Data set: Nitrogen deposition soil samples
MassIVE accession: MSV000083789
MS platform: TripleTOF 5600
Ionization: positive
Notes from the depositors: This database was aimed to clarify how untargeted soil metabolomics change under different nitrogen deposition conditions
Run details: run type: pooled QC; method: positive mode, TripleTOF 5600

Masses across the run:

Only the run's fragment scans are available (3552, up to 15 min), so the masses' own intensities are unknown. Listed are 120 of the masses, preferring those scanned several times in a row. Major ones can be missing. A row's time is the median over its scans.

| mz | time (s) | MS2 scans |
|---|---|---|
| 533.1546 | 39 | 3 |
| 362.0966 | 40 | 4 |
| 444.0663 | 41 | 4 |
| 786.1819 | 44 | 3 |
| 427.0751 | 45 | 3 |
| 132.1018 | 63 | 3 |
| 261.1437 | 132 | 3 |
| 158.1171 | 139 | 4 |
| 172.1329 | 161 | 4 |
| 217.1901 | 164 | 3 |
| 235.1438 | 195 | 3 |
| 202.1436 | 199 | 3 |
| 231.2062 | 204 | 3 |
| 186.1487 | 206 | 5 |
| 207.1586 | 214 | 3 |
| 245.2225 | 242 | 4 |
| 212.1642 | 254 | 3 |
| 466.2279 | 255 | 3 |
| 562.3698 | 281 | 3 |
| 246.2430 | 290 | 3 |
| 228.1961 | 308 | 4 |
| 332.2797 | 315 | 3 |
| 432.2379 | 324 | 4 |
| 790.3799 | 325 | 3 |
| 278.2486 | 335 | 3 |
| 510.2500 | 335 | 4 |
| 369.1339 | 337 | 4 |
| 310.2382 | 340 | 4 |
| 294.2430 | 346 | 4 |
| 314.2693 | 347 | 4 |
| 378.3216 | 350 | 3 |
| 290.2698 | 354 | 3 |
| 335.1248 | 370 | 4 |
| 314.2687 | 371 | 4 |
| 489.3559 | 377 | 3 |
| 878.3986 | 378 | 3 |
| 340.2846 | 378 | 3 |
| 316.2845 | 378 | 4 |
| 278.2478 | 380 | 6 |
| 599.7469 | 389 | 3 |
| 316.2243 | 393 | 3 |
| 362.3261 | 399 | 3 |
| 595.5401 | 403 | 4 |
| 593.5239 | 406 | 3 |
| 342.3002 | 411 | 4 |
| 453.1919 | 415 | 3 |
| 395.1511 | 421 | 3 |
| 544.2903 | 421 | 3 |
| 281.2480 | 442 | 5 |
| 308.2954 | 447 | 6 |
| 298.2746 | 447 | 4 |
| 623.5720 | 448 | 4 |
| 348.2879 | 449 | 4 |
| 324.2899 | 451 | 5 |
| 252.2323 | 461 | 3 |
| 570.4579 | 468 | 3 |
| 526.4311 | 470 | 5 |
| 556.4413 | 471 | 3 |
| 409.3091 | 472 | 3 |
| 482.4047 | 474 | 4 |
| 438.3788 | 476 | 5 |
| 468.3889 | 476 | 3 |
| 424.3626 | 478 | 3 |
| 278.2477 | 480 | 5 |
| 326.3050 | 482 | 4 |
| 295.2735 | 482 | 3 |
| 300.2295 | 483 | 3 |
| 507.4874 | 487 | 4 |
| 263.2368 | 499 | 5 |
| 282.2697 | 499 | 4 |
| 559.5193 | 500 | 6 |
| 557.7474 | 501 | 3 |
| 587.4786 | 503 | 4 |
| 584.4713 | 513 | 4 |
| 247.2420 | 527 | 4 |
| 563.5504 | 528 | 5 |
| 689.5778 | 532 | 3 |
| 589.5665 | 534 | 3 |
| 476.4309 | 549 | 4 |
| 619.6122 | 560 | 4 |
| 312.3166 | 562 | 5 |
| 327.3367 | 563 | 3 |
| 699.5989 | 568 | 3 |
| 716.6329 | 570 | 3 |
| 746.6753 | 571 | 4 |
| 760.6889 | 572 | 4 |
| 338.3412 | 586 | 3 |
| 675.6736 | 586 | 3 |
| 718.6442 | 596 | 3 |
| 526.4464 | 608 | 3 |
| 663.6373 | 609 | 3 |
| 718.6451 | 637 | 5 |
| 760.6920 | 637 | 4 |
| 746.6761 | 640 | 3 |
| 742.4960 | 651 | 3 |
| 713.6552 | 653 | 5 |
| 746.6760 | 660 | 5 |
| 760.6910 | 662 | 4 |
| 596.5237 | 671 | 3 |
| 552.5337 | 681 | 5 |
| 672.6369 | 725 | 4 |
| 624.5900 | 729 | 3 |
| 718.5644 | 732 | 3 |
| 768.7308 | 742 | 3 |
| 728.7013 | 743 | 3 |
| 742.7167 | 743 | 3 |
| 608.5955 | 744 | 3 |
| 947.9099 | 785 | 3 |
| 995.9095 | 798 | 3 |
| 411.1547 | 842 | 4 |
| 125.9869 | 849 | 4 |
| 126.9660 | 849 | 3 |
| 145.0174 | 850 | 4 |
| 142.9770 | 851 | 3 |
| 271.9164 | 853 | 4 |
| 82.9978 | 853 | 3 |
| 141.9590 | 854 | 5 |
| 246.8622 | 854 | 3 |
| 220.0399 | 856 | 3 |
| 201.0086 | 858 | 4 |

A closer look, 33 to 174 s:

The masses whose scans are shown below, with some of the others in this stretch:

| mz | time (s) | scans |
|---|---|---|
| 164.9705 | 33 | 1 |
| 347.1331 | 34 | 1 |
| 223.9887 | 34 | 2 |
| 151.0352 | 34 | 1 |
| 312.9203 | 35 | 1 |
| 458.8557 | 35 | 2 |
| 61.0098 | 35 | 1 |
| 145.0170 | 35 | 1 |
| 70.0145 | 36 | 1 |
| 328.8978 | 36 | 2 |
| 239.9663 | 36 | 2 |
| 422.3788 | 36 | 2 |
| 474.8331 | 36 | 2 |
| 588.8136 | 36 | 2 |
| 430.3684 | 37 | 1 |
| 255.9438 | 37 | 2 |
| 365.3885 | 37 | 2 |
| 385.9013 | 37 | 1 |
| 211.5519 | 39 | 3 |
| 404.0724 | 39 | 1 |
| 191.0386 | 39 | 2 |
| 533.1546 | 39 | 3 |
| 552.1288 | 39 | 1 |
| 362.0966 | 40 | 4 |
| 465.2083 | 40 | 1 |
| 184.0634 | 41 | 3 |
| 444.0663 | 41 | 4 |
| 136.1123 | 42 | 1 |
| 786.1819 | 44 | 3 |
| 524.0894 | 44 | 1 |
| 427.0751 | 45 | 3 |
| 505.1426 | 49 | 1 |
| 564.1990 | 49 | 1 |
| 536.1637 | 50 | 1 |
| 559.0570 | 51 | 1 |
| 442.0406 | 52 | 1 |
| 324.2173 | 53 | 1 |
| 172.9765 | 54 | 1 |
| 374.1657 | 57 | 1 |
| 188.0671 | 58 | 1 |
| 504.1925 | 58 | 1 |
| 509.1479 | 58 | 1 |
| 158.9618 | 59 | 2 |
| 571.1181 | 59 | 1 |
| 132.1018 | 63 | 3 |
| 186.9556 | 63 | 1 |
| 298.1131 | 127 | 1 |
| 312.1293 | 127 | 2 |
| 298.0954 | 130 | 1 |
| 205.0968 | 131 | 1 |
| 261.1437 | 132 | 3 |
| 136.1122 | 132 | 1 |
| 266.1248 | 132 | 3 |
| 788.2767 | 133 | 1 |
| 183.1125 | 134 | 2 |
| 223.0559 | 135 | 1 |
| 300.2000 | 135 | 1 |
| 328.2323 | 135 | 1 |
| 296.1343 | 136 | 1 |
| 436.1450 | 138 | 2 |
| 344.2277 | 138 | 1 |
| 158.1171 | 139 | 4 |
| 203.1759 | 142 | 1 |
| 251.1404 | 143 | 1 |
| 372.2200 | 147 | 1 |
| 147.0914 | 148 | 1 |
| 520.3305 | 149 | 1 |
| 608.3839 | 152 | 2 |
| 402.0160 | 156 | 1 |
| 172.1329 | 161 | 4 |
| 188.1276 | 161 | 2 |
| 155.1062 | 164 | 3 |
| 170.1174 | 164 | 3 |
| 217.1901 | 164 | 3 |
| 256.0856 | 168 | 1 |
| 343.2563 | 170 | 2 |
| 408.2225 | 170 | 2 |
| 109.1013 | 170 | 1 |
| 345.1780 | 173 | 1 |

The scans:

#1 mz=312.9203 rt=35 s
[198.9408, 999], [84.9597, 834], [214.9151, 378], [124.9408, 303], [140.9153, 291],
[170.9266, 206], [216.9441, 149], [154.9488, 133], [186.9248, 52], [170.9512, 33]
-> Likely inorganic or metal-containing ion.

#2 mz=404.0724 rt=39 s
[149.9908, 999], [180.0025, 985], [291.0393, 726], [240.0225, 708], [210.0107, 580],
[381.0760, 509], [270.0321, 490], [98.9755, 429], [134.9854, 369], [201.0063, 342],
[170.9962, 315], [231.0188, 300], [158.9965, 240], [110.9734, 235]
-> Ranked ion formulas (unconfirmed): C15H16F2N3O6S+ 0.11. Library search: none.

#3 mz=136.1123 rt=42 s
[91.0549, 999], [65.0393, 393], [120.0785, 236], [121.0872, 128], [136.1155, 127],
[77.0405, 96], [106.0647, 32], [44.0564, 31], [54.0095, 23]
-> Ion formula C9H14N+; adduct and structure open. Class: Benzene and substituted derivatives.
Annotated peaks:
65.0393: C5H5+ (C4H9N lost)
91.0549: C7H7+ (C2H7N lost)

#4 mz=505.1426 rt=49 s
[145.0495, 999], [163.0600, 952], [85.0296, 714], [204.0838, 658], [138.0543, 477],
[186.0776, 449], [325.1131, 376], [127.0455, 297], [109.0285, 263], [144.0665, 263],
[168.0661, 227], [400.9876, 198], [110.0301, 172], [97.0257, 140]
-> Ion formula probably C16H30N2O14P+.
Annotated peaks:
85.0296: C4H5O2+
109.0285: C6H5O2+
138.0543: C7H8NO2+
144.0665: C6H10NO3+
145.0495: C6H9O4+
163.0600: C6H11O5+
168.0661: C8H10NO3+
186.0776: C8H12NO4+
Chance of each structure for C16H29N2O14P [M+H]+:
CC(=O)NC1C(OP(=O)(O)OC2OC(CO)C(O)C(O)C2NC(C)=O)OC(CO)C(O)C1O: 0.16
alpha-ManpAc-(1-P-6)-ManpAc, CC(=O)NC1C(O)OC(COP(=O)(O)OC2OC(CO)C(O)C(O)C2NC(C)=O)C(O)C1O: 0.05
diacetylchitobiose-6'-phosphate, CC(=O)NC1C(O)OC(CO)C(OC2OC(COP(=O)(O)O)C(O)C(O)C2NC(C)=O)C1O: 0.03
none of these: 0.76

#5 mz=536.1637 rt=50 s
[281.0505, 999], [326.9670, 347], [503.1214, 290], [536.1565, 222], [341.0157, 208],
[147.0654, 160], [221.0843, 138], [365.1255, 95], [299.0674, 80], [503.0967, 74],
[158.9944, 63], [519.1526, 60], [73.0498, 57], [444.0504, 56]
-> Likely siloxane background ion.

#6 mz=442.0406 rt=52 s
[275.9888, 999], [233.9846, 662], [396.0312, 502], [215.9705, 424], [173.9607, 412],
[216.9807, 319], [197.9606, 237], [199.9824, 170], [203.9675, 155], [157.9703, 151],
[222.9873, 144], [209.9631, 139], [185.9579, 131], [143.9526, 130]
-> Likely inorganic or metal-containing ion.

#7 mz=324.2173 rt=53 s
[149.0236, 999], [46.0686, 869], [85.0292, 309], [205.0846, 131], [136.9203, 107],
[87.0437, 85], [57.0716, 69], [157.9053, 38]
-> C18H30NO4+; most likely C18H26O4 as [M+NH4]+. No structure assigned. Class: Benzene and substituted derivatives.
Annotated peaks:
85.0292: C4H5O2+
87.0437: C4H7O2+
149.0236: C8H5O3+
Chance of each structure for C18H26O4 [M+NH4]+:
CCCCOC(=O)c1ccccc1C(=O)OCC(CC)CC: 0.06
1-O-butyl 2-O-hexyl benzene-1,2-dicarboxylate, CCCCCCOC(=O)c1ccccc1C(=O)OCCCC: 0.05
none of these: 0.89

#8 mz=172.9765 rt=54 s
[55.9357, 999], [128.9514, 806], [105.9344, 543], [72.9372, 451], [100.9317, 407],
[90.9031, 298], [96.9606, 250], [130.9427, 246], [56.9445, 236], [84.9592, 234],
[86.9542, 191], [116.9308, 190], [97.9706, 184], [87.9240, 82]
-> Likely inorganic or metal-containing ion.

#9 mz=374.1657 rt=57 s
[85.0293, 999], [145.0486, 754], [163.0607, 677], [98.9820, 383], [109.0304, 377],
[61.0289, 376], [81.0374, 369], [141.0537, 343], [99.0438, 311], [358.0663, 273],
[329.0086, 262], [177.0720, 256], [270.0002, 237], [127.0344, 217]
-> C13H28NO11+; most likely C13H24O11 as [M+NH4]+. No structure assigned. Class: Organooxygen compounds.
Annotated peaks:
61.0289: C2H5O2+
85.0293: C4H5O2+
99.0438: C5H7O2+
141.0537: C7H9O3+
145.0486: C6H9O4+
163.0607: C6H11O5+

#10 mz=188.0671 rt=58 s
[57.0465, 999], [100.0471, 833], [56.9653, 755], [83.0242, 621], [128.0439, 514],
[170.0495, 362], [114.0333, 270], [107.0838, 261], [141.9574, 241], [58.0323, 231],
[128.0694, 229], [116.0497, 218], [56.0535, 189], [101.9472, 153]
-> Small ions: 83.0242 C3H3N2O+. No formula scored well. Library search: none.

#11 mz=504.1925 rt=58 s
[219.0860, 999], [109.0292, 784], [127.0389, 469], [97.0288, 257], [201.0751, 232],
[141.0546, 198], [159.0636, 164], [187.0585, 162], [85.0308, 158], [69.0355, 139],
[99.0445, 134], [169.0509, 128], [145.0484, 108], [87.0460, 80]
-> C18H34NO15+; most likely C18H30O15 as [M+NH4]+. No structure assigned.
Annotated peaks:
97.0288: C5H5O2+
99.0445: C5H7O2+
109.0292: C6H5O2+
127.0389: C6H7O3+
141.0546: C7H9O3+
145.0484: C6H9O4+
169.0509: C8H9O4+
187.0585: C8H11O5+
201.0751: C9H13O5+
219.0860: C9H15O6+

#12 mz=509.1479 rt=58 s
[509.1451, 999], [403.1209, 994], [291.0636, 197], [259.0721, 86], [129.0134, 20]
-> Elutes with scan 11, and the two masses fit one molecule, C18H30O15, as [M+NH4]+ there and [M+Na]+ here. So this ion is probably C18H30NaO15+.

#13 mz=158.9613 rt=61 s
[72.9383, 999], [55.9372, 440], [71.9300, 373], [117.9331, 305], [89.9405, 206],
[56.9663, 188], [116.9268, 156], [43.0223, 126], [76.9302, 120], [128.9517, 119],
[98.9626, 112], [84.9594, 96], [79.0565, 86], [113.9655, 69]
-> Likely salt cluster ion.

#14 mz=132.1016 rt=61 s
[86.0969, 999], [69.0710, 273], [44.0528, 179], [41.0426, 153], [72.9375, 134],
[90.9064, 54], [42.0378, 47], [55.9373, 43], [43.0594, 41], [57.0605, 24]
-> C6H14NO2+; most likely C6H13NO2 as [M+H]+. No structure assigned. This scan alone may not settle the call.
Annotated peaks:
69.0710: C5H9+ (CH5NO2 lost)
86.0969: C5H12N+ (CH2O2 lost)

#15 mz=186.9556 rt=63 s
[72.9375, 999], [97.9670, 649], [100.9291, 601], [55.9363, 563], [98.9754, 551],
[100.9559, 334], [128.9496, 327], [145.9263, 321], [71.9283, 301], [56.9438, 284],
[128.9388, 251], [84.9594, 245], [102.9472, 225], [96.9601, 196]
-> Likely inorganic or metal-containing ion.

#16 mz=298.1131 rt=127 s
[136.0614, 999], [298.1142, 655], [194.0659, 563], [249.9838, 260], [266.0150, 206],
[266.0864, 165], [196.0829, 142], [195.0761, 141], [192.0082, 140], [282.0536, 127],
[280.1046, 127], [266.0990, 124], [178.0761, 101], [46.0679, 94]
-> Ion formula probably C11H16N5O5+.
Annotated peaks:
136.0614: C5H6N5+
194.0659: C7H8N5O2+
195.0761: C9H11N2O3+
196.0829: C7H10N5O2+
266.0864: C10H12N5O4+ (CH4O lost)
280.1046: C11H14N5O4+ (H2O lost)
298.1142: C11H16N5O5+ precursor

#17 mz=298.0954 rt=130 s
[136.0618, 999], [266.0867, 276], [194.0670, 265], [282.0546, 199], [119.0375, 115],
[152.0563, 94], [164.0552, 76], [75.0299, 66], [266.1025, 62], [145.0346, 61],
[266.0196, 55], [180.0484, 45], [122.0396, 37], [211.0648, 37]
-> [M+H]+ of C11H15N5O3S; a weak lead is 5'-methylthioadenosine, CSCC1OC(n2cnc3c(N)ncnc32)C(O)C1O or something close to it.
Annotated peaks:
136.0618: C5H6N5+
152.0563: C5H6N5O+
180.0484: C9H10NOS+
194.0670: C7H8N5O2+
Chance of each structure for C11H15N5O3S [M+H]+:
5'-methylthioadenosine, CSCC1OC(n2cnc3c(N)ncnc32)C(O)C1O: 0.45
none of these: 0.55

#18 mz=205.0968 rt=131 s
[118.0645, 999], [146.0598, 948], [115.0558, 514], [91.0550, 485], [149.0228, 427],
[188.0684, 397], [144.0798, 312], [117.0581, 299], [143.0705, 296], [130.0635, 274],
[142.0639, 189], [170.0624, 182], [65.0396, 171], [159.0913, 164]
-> Formula C11H12N2O2, ion [M+H]+. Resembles Tryptophan (NC(Cc1c[nH]c2ccccc12)C(=O)O) but not peak for peak; possibly an isomer. (Organoheterocyclic compounds > Indoles and derivatives).
Annotated peaks:
91.0550: C7H7+
115.0558: C9H7+ (C2H6N2O2 lost)
118.0645: C8H8N+ (C3H5NO2 lost)
142.0639: C10H8N+ (CH5NO2 lost)
144.0798: C10H10N+ (CH3NO2 lost)
146.0598: C9H8NO+ (C2H5NO lost)
159.0913: C10H11N2+ (CH2O2 lost)

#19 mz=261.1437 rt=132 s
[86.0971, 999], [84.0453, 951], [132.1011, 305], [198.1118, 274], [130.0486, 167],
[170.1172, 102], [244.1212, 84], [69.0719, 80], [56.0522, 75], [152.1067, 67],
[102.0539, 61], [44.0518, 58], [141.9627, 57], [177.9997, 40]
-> Formula C11H20N2O5, ion [M+H]+. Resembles gamma-Glutamylleucine (CC(C)CC(NC(=O)CCC(N)C(=O)O)C(=O)O) but not peak for peak; possibly an isomer. (Carboxylic acids and derivatives).
Annotated peaks:
84.0453: C4H6NO+
86.0971: C5H12N+
102.0539: C4H8NO2+
130.0486: C5H8NO3+
132.1011: C6H14NO2+
152.1067: C9H14NO+
170.1172: C9H16NO2+ (C2H5NO3 lost)
198.1118: C10H16NO3+ (CH5NO2 lost)

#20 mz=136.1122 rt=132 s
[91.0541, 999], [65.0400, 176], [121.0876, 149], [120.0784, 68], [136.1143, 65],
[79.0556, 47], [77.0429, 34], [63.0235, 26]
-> Ion formula C9H14N+; adduct and structure open. Class: Benzene and substituted derivatives.
Annotated peaks:
65.0400: C5H5+ (C4H9N lost)
79.0556: C6H7+ (C3H7N lost)
91.0541: C7H7+ (C2H7N lost)

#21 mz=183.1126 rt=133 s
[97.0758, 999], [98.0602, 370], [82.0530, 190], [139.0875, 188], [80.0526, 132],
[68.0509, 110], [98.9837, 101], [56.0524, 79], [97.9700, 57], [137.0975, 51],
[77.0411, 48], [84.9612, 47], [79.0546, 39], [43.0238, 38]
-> Ion formula C9H15N2O2+; adduct and structure open.
Annotated peaks:
68.0509: C4H6N+
97.0758: C5H9N2+ (C4H6O2 lost)
98.0602: C5H8NO+ (C4H7NO lost)
139.0875: C7H11N2O+ (C2H4O lost)

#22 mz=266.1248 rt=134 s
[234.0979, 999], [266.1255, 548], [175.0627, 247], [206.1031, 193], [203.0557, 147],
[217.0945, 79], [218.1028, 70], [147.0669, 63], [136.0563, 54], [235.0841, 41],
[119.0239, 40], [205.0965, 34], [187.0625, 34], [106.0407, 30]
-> C11H16N5O3+; most likely C11H15N5O3 as [M+H]+. No structure assigned.
Annotated peaks:
147.0669: C7H7N4+
175.0627: C8H7N4O+ (C3H9NO2 lost)
203.0557: C9H7N4O2+
206.1031: C9H12N5O+ (C2H4O2 lost)
218.1028: C10H12N5O+ (CH4O2 lost)
234.0979: C10H12N5O2+ (CH4O lost)
235.0841: C10H11N4O3+ (CH5N lost)
266.1255: C11H16N5O3+ precursor

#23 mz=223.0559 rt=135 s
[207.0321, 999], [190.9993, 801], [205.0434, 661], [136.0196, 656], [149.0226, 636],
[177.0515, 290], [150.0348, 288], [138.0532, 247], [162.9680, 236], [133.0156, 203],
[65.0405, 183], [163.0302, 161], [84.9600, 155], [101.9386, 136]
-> Losses from the precursor: CH2O2 to 177.0515. No formula scored well. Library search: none.

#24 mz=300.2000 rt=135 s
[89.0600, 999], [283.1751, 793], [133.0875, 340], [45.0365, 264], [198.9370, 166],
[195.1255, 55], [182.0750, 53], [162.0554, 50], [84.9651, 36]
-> [M+NH4]+ of C12H26O7; best candidate, uncertain: Hexaethylene glycol, OCCOCCOCCOCCOCCOCCO. Class: Organooxygen compounds.
Annotated peaks:
89.0600: C4H9O2+
133.0875: C6H13O3+
283.1751: C12H27O7+ (NH3 lost)
Chance of each structure for C12H26O7 [M+NH4]+:
Hexaethylene glycol, OCCOCCOCCOCCOCCOCCO: 0.68
none of these: 0.32

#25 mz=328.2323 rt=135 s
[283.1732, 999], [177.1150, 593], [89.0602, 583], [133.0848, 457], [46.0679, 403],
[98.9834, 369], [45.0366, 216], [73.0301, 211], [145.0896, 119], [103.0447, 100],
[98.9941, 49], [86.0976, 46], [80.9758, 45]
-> Ion formula probably C14H34NO7+. Class: Organooxygen compounds.
Annotated peaks:
89.0602: C4H9O2+
133.0848: C6H13O3+
283.1732: C12H27O7+ (C2H7N lost)

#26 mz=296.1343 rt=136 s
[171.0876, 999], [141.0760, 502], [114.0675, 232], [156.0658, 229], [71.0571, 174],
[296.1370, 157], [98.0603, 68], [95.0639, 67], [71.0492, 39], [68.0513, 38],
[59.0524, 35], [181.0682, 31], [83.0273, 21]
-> C12H18N5O4+; most likely C12H17N5O4 as [M+H]+. No structure assigned.
Annotated peaks:
98.0603: C5H8NO+
141.0760: C5H9N4O+
156.0658: C7H10NO3+
171.0876: C6H11N4O2+
296.1370: C12H18N5O4+ precursor

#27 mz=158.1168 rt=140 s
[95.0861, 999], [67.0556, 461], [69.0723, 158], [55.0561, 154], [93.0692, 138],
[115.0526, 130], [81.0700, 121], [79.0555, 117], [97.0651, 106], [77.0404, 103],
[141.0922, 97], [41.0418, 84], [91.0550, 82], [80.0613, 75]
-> Ion formula C8H16NO2+; adduct and structure open. Class: Oxanes.
Annotated peaks:
67.0556: C5H7+ (C3H9NO2 lost)
79.0555: C6H7+
81.0700: C6H9+ (C2H7NO2 lost)
91.0550: C7H7+
93.0692: C7H9+
95.0861: C7H11+ (CH5NO2 lost)
97.0651: C6H9O+ (C2H7NO lost)
141.0922: C8H13O2+ (NH3 lost)

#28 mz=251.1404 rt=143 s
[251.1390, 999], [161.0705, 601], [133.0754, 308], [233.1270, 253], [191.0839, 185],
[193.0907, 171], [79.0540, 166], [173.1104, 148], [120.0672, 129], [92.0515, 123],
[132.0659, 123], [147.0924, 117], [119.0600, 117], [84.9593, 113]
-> Small ions: 132.0659 C5H10NO3+. Ranked ion formulas (unconfirmed): C13H19N2O3+ 0.23. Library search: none.

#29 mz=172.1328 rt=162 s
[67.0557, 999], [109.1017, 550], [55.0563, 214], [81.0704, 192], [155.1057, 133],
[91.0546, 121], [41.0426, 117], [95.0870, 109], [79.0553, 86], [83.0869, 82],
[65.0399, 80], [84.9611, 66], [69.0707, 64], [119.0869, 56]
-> Ion formula C9H18NO2+; adduct and structure open.
Annotated peaks:
65.0399: C5H5+
67.0557: C5H7+
69.0707: C5H9+
79.0553: C6H7+
81.0704: C6H9+ (C3H9NO2 lost)
83.0869: C6H11+ (C3H7NO2 lost)
91.0546: C7H7+
95.0870: C7H11+ (C2H7NO2 lost)
109.1017: C8H13+ (CH5NO2 lost)
119.0869: C9H11+ (2 H2O + NH3 lost)
155.1057: C9H15O2+ (NH3 lost)

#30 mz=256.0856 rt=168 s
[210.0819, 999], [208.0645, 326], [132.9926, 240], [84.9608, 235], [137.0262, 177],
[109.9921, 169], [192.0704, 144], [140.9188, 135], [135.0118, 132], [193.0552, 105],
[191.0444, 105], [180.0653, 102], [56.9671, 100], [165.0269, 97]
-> Losses from the precursor: CH2O2 to 210.0819, CH2O2 + H2O to 192.0704. No formula scored well. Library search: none.

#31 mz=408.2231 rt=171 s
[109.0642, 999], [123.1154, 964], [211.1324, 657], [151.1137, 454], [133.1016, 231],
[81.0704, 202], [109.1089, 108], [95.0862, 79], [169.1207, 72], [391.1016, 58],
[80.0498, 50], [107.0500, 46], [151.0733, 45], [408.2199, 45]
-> C18H34NO9+; most likely C18H30O9 as [M+NH4]+. No structure assigned.
Annotated peaks:
81.0704: C6H9+
95.0862: C7H11+
107.0500: C7H7O+
109.0642: C7H9O+
123.1154: C9H15+
133.1016: C10H13+
211.1324: C12H19O3+
408.2199: C18H34NO9+ precursor

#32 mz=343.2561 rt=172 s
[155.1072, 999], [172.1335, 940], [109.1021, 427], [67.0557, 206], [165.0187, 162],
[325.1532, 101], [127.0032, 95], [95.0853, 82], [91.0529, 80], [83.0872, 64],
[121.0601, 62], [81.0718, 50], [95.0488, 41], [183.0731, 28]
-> Ion formula probably C18H35N2O4+.
Annotated peaks:
67.0557: C5H7+
91.0529: C7H7+
95.0488: C6H7O+
95.0853: C7H11+
109.1021: C8H13+
121.0601: C3H9N2O3+
127.0032: C5H3O4+
155.1072: C9H15O2+
172.1335: C9H18NO2+

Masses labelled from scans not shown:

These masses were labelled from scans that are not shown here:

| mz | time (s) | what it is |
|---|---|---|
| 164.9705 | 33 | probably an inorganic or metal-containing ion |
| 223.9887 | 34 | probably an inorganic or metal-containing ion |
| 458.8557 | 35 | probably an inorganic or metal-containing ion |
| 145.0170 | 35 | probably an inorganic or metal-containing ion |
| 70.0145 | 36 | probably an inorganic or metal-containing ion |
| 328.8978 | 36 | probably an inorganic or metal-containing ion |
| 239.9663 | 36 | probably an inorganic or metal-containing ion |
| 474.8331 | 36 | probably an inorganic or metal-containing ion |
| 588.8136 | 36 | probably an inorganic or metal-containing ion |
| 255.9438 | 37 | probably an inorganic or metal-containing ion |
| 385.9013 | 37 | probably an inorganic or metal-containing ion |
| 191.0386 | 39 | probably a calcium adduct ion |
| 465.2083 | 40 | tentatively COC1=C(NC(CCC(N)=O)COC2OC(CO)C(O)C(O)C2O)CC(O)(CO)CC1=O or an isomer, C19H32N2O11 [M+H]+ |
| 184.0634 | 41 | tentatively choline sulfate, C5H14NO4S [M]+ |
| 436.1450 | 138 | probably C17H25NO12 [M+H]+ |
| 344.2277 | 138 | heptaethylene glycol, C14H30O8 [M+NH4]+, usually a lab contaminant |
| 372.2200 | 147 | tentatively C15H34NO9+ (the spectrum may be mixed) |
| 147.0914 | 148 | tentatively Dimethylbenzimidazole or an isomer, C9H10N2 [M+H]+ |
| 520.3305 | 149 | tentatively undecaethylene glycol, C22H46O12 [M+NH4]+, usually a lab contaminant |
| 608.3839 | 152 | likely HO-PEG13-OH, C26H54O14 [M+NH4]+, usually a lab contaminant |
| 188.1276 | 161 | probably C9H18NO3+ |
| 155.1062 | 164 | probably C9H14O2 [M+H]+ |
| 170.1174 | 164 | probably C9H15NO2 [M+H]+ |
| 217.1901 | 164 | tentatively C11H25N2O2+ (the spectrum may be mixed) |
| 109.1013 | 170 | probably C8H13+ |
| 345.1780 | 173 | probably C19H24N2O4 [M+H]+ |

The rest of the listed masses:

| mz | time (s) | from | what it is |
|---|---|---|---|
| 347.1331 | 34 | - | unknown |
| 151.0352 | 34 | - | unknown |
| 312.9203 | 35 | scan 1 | probably an inorganic or metal-containing ion |
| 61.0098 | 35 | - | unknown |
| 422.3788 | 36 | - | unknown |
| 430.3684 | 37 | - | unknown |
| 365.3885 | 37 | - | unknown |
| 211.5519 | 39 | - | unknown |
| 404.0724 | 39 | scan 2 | unknown |
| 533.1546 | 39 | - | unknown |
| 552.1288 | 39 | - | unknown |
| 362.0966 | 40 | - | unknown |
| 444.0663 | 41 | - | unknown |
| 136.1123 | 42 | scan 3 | C9H14N+ |
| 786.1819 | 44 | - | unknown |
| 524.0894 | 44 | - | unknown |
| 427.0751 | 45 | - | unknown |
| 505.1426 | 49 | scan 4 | tentatively C16H30N2O14P+ |
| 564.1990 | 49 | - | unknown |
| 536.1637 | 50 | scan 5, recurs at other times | probably a siloxane background ion (perhaps background, or a peak's tail) |
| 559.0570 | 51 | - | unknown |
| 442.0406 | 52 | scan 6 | probably an inorganic or metal-containing ion |
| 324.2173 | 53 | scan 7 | probably C18H26O4 [M+NH4]+ |
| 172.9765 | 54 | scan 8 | probably an inorganic or metal-containing ion |
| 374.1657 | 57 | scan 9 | probably C13H24O11 [M+NH4]+ |
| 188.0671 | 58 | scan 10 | unknown |
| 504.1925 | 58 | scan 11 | probably C18H30O15 [M+NH4]+ |
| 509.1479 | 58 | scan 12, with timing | probably [M+Na]+ of the molecule that gives 504.1925 (C18H30O15) |
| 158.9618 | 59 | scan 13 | probably a salt cluster ion |
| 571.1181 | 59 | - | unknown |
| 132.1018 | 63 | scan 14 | probably C6H13NO2 [M+H]+ |
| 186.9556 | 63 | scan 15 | probably an inorganic or metal-containing ion |
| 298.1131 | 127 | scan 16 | tentatively C11H16N5O5+ |
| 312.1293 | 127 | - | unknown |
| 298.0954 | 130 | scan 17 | tentatively 5'-methylthioadenosine or an isomer, C11H15N5O3S [M+H]+ |
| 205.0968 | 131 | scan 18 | tentatively Tryptophan or an isomer, C11H12N2O2 [M+H]+ |
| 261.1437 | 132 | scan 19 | tentatively gamma-Glutamylleucine or an isomer, C11H20N2O5 [M+H]+ |
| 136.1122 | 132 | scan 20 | C9H14N+ |
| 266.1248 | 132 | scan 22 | probably C11H15N5O3 [M+H]+ |
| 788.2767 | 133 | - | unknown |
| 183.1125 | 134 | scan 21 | C9H15N2O2+ |
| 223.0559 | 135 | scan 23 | unknown |
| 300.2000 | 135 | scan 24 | tentatively Hexaethylene glycol, C12H26O7 [M+NH4]+, usually a lab contaminant |
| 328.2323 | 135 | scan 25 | tentatively C14H34NO7+ |
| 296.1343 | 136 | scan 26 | probably C12H17N5O4 [M+H]+ |
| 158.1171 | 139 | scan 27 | C8H16NO2+ |
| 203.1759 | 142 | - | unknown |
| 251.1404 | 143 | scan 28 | unknown |
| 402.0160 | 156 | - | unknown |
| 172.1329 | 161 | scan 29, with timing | probably [M+NH4]+ of the molecule that gives 155.1062 (C9H14O2) |
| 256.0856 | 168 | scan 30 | unknown |
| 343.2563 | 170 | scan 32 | tentatively C18H35N2O4+ |
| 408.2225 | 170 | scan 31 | probably C18H30O9 [M+NH4]+ |

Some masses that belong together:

- At 58 s, 2 masses probably come from one molecule, C18H30O15: 504.1925 [M+NH4]+ and 509.1479 [M+Na]+.
- At 164 s, 2 masses probably come from one molecule, C9H14O2: 155.1062 [M+H]+ and 172.1329 [M+NH4]+.